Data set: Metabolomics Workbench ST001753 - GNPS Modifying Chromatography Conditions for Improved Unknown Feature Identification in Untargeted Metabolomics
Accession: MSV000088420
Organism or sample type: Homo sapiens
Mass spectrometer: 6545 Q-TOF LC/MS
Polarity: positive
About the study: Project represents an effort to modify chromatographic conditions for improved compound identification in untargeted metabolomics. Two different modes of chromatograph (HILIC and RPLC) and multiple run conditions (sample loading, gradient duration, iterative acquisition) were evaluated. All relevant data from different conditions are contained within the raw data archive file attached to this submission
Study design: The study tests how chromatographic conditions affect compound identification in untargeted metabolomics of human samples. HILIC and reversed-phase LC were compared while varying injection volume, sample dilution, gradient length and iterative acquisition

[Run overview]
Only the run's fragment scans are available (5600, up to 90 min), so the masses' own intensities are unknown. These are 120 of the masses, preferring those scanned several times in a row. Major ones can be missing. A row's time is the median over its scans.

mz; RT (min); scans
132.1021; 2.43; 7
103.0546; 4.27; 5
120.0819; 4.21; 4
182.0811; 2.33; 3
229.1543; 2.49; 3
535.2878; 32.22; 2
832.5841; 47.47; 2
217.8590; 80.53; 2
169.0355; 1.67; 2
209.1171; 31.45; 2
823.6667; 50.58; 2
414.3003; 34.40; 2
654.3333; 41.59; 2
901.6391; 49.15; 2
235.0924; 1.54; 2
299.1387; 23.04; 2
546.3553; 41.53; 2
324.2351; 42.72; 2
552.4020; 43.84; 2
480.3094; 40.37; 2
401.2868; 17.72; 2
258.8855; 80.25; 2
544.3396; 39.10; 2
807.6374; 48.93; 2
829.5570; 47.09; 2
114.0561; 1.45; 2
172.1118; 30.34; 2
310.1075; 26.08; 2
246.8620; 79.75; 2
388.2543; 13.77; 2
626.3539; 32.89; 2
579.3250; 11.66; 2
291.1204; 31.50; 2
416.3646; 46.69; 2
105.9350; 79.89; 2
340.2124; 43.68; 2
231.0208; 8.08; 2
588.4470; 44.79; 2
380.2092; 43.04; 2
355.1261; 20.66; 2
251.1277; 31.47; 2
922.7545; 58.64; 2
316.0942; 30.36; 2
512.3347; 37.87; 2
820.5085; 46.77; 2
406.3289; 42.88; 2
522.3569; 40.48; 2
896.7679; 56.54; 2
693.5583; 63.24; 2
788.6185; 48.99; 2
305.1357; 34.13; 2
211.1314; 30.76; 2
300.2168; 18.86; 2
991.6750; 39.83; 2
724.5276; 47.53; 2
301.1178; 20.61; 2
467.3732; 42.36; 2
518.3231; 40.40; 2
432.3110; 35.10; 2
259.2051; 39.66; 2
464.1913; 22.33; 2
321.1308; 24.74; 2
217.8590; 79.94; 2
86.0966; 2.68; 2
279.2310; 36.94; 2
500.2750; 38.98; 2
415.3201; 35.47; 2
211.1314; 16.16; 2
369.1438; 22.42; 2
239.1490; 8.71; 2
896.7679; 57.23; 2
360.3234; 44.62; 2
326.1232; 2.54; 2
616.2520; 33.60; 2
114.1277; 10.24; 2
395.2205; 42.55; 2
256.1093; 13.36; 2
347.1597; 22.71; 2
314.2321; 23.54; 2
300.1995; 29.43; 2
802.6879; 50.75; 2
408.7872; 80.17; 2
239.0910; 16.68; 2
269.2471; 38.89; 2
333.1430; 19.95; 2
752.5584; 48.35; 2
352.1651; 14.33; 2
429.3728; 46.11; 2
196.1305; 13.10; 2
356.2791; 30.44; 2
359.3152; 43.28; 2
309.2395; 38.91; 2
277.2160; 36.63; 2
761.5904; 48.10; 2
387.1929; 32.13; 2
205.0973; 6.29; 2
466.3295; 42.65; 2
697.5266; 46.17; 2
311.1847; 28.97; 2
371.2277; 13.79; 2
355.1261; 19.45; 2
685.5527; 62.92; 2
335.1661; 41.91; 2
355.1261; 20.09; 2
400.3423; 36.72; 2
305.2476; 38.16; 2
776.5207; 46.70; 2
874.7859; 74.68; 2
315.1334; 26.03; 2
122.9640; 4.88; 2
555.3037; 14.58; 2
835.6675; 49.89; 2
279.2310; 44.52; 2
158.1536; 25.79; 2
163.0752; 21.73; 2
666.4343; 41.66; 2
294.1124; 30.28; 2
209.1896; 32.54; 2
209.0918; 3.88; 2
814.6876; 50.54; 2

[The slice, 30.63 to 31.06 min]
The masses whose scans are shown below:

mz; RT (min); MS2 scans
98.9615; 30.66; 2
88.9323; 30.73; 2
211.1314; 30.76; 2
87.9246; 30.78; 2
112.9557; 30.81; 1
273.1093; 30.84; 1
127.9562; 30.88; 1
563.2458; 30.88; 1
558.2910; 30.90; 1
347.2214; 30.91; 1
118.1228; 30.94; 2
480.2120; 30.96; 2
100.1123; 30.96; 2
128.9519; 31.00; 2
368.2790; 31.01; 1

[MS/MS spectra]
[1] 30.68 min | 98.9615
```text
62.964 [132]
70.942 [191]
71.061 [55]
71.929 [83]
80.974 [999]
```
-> Likely inorganic or metal-containing ion.

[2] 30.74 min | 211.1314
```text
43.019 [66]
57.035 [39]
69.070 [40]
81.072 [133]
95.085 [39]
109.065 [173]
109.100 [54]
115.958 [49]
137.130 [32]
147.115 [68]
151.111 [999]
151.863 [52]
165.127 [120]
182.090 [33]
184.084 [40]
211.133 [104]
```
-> Ion C12H19O3+, likely [M+H]+ of C12H18O3; structure open.
Assigned peaks: m/z 211.133 C12H19O3+ precursor; m/z 165.127 C11H17O+ (loss of CH2O2); m/z 151.111 C10H15O+ (loss of C2H4O2); m/z 147.115 C11H15+ (loss of CH2O2 + H2O); m/z 109.100 C8H13+ (loss of C4H6O3); m/z 109.065 C7H9O+ (loss of C5H10O2); m/z 69.070 C5H9+ (loss of C7H10O3); m/z 43.019 C2H3O+ (loss of C10H16O2)
Candidates for C12H18O3 [M+H]+, with the chance of each: Jasmonic acid, CCC=CCC1C(=O)CCC1CC(=O)O (21%); CCCc1oc(CCC(=O)O)c(C)c1C (in silico) (9%); none of these (70%)

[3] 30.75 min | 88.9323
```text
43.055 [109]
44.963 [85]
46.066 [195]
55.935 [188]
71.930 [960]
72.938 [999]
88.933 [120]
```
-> Likely inorganic or metal-containing ion.

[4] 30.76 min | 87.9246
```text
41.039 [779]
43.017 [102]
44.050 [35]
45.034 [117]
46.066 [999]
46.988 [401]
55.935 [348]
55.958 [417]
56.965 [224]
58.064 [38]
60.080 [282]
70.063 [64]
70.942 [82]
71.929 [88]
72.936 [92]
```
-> No formula scored well. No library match.

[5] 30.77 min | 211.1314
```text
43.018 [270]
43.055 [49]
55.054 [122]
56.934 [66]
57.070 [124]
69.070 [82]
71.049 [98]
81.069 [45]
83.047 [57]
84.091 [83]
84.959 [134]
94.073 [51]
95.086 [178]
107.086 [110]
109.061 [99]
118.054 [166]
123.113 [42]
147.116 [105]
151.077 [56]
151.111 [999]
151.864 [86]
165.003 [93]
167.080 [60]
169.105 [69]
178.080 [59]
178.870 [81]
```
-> Ion C12H19O3+, likely [M+H]+ of C12H18O3; structure open. This scan alone may not settle the call.
Assigned peaks: m/z 151.111 C10H15O+ (loss of C2H4O2); m/z 147.116 C11H15+ (loss of CH2O2 + H2O); m/z 107.086 C8H11+ (loss of C4H8O3); m/z 95.086 C7H11+ (loss of C5H8O3); m/z 81.069 C6H9+ (loss of C6H10O3); m/z 71.049 C4H7O+ (loss of C8H12O2); m/z 69.070 C5H9+ (loss of C7H10O3); m/z 57.070 C4H9+ (loss of C8H10O3); m/z 55.054 C4H7+ (loss of C8H12O3); m/z 43.055 C3H7+ (loss of C9H12O3); m/z 43.018 C2H3O+ (loss of C10H16O2)
Candidates for C12H18O3 [M+H]+, with the chance of each: Jasmonic acid, CCC=CCC1C(=O)CCC1CC(=O)O (19%); CCCc1oc(CCC(=O)O)c(C)c1C (in silico) (8%); none of these (73%)

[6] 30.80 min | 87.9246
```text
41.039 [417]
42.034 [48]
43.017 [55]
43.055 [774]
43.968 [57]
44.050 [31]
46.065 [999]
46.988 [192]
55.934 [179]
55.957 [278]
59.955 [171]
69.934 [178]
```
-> No formula scored well. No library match.

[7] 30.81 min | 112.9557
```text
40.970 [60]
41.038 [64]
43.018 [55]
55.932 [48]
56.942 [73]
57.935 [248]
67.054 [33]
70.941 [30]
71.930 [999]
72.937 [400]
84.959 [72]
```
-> Likely inorganic or metal-containing ion.

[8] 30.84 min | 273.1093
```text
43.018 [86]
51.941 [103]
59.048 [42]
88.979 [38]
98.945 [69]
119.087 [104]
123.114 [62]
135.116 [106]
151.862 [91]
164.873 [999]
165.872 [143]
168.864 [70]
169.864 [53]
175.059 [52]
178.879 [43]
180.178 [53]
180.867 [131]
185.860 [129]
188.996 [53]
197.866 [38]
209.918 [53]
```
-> Low-mass fragments fit 135.116 C10H15+, 43.018 C2H3O+. No formula scored well. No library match.

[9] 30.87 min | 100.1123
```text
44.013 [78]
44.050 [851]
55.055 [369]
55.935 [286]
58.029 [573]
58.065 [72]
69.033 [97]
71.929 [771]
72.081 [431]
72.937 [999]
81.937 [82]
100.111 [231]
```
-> Ion C6H14N+, likely [M+H]+ of C6H13N; structure open. Some main peaks are unassigned, so the spectrum may be mixed.

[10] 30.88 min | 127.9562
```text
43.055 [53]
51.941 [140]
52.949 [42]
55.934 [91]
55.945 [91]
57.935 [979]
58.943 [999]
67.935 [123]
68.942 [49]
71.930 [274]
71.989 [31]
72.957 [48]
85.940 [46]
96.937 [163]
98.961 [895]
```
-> Likely inorganic or metal-containing ion.

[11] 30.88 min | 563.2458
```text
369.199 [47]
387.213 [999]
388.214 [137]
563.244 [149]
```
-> Ion C27H40NaO11+, likely [M+Na]+ of C27H40O11; structure open.
Assigned peaks: m/z 563.244 C27H40NaO11+ precursor; m/z 387.213 C21H32NaO5+ (loss of C6H8O6)
Candidates for C27H40O11 [M+Na]+, with the chance of each: CC12CCC(OC3OC(C(=O)O)C(O)C(O)C3O)CC1CCC1C2C(=O)CC2(C)C1CCC2(O)C(=O)CO (14%); none of these (86%)

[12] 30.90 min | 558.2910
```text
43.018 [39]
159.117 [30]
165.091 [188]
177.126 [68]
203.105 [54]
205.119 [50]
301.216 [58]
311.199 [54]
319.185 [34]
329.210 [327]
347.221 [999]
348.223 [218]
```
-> Elutes with scan 11, and together they fit one molecule, C27H40O11, as [M+Na]+ there and [M+NH4]+ here. So this ion is probably C27H44NO11+.
Assigned peaks: m/z 347.221 C21H31O4+; m/z 329.210 C21H29O3+; m/z 301.216 C20H29O2+; m/z 203.105 C13H15O2+; m/z 165.091 C10H13O2+

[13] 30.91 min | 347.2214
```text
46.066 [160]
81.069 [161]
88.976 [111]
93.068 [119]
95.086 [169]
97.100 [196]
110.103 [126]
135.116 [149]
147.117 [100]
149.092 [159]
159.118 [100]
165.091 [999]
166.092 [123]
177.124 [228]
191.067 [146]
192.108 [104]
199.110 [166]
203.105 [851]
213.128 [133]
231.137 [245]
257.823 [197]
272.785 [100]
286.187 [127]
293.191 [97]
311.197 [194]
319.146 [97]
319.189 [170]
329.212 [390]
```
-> Ion C21H31O4+, likely [M+H]+ of C21H30O4; structure open.
Assigned peaks: m/z 329.212 C21H29O3+ (loss of H2O); m/z 319.189 C19H27O4+ (loss of C2H4); m/z 293.191 C21H25O+ (loss of 3 H2O); m/z 231.137 C15H19O2+ (loss of C6H12O2); m/z 213.128 C15H17O+ (loss of C6H14O3); m/z 203.105 C13H15O2+ (loss of C8H16O2); m/z 165.091 C10H13O2+ (loss of C11H18O2); m/z 159.118 C12H15+ (loss of C9H16O4); m/z 147.117 C11H15+; m/z 135.116 C10H15+; m/z 97.100 C7H13+; m/z 95.086 C7H11+; m/z 81.069 C6H9+
Candidates for C21H30O4 [M+H]+, with the chance of each: Cc1c(C)c2c(c(C)c1O)C=CC(C)(CCCC(C)CCC(=O)O)O2 (in silico) (13%); none of these (87%)

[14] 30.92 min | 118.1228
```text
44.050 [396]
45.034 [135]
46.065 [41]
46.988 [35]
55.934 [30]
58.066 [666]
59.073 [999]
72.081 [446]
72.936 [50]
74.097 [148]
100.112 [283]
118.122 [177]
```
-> [M+H]+ of C6H15NO, probably N,N-Diethylethanolamine, CCN(CC)CCO. Class: Organonitrogen compounds.
Assigned peaks: m/z 118.122 C6H16NO+ precursor; m/z 100.112 C6H14N+ (loss of H2O); m/z 74.097 C4H12N+ (loss of C2H4O); m/z 72.081 C4H10N+ (loss of C2H6O); m/z 58.066 C3H8N+ (loss of C3H8O); m/z 46.065 C2H8N+ (loss of C4H8O); m/z 45.034 C2H5O+ (loss of C4H11N); m/z 44.050 C2H6N+ (loss of C4H10O)
Candidates for C6H15NO [M+H]+, with the chance of each: N,N-Diethylethanolamine, CCN(CC)CCO (80%); none of these (20%)

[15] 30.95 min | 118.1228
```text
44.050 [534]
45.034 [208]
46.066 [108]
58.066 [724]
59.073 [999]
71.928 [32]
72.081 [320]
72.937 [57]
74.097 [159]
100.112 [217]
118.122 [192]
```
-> [M+H]+ of C6H15NO, probably N,N-Diethylethanolamine, CCN(CC)CCO. Class: Organonitrogen compounds.
Assigned peaks: m/z 118.122 C6H16NO+ precursor; m/z 100.112 C6H14N+ (loss of H2O); m/z 74.097 C4H12N+ (loss of C2H4O); m/z 72.081 C4H10N+ (loss of C2H6O); m/z 58.066 C3H8N+ (loss of C3H8O); m/z 46.066 C2H8N+ (loss of C4H8O); m/z 45.034 C2H5O+ (loss of C4H11N); m/z 44.050 C2H6N+ (loss of C4H10O)
Candidates for C6H15NO [M+H]+, with the chance of each: N,N-Diethylethanolamine, CCN(CC)CCO (80%); none of these (20%)

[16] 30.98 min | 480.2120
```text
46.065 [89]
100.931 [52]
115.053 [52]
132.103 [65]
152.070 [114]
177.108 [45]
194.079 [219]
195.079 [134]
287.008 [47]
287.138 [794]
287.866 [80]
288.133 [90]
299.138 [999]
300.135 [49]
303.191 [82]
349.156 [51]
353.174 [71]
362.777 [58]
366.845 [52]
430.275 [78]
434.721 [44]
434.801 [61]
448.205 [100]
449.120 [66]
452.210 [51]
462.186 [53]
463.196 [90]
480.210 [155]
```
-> Ion C26H30N3O6+, likely [M+H]+ of C26H29N3O6; structure open. Class: Tetrapyrroles and derivatives.
Assigned peaks: m/z 480.210 C26H30N3O6+ precursor; m/z 353.174 C22H25O4+ (loss of C4H5N3O2); m/z 349.156 C21H21N2O3+ (loss of C5H9NO3); m/z 299.138 C17H19N2O3+ (loss of C9H11NO3); m/z 288.133 C15H18N3O3+ (loss of C11H12O3); m/z 287.138 C16H19N2O3+ (loss of C10H11NO3); m/z 152.070 C8H10NO2+; m/z 132.103 C6H14NO2+; m/z 115.053 C9H7+; m/z 46.065 C2H8N+
Candidates for C26H29N3O6 [M+H]+, with the chance of each: C=CC1=C(C)C(=Cc2[nH]c(Cc3[nH]c(C=O)c(C)c3CCC(=O)O)c(CCC(=O)O)c2C)NC1=O (17%); C=CC1=C(C)C(=O)NC1=Cc1[nH]c(Cc2[nH]c(C=O)c(C)c2CCC(=O)O)c(CCC(=O)O)c1C (17%); none of these (66%)

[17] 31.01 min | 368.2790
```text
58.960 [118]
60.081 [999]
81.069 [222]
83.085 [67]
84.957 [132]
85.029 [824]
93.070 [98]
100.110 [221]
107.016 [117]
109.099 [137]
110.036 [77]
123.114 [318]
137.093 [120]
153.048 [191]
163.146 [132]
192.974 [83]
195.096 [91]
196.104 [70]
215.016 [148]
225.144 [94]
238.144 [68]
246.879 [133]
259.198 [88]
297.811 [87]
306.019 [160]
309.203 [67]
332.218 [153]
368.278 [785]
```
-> Fragments are those of a acylcarnitine. Mass fits CAR 14:2, C21H37NO4, as [M+H]+.
Assigned peaks: m/z 368.278 C21H38NO4+ precursor; m/z 238.144 C13H20NO3+ (loss of C8H18O); m/z 93.070 C7H9+; m/z 85.029 C4H5O2+; m/z 83.085 C6H11+; m/z 81.069 C6H9+; m/z 60.081 C3H10N+

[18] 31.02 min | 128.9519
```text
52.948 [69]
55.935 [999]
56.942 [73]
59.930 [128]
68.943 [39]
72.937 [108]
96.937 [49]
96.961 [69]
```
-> Likely inorganic or metal-containing ion.

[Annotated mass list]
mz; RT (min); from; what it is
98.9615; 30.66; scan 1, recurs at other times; probably an inorganic or metal-containing ion (perhaps background, or a peak's tail)
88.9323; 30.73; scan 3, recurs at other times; probably an inorganic or metal-containing ion (perhaps background, or a peak's tail)
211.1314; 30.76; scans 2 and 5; probably C12H18O3 [M+H]+
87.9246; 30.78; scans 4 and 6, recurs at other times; unassigned (perhaps background, or a peak's tail)
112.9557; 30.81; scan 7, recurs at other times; probably an inorganic or metal-containing ion (perhaps background, or a peak's tail)
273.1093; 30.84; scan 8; unassigned
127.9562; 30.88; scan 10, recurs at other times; probably an inorganic or metal-containing ion (perhaps background, or a peak's tail)
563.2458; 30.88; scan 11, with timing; probably [M+Na]+ of the molecule that gives 558.2910 (C27H40O11)
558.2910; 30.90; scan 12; probably C27H40O11 [M+NH4]+
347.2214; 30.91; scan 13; probably C21H30O4 [M+H]+
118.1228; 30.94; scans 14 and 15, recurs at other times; likely N,N-Diethylethanolamine, C6H15NO [M+H]+, usually a lab contaminant (perhaps background, or a peak's tail)
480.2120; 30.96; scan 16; probably C26H29N3O6 [M+H]+
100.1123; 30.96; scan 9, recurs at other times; probably C6H13N [M+H]+ (the spectrum may be mixed) (perhaps background, or a peak's tail)
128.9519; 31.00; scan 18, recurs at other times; probably an inorganic or metal-containing ion (perhaps background, or a peak's tail)
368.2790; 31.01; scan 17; CAR 14:2, C21H37NO4 [M+H]+

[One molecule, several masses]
- At 30.90 min, 2 masses probably come from one molecule, C27H40O11: 558.2910 [M+NH4]+ and 563.2458 [M+Na]+.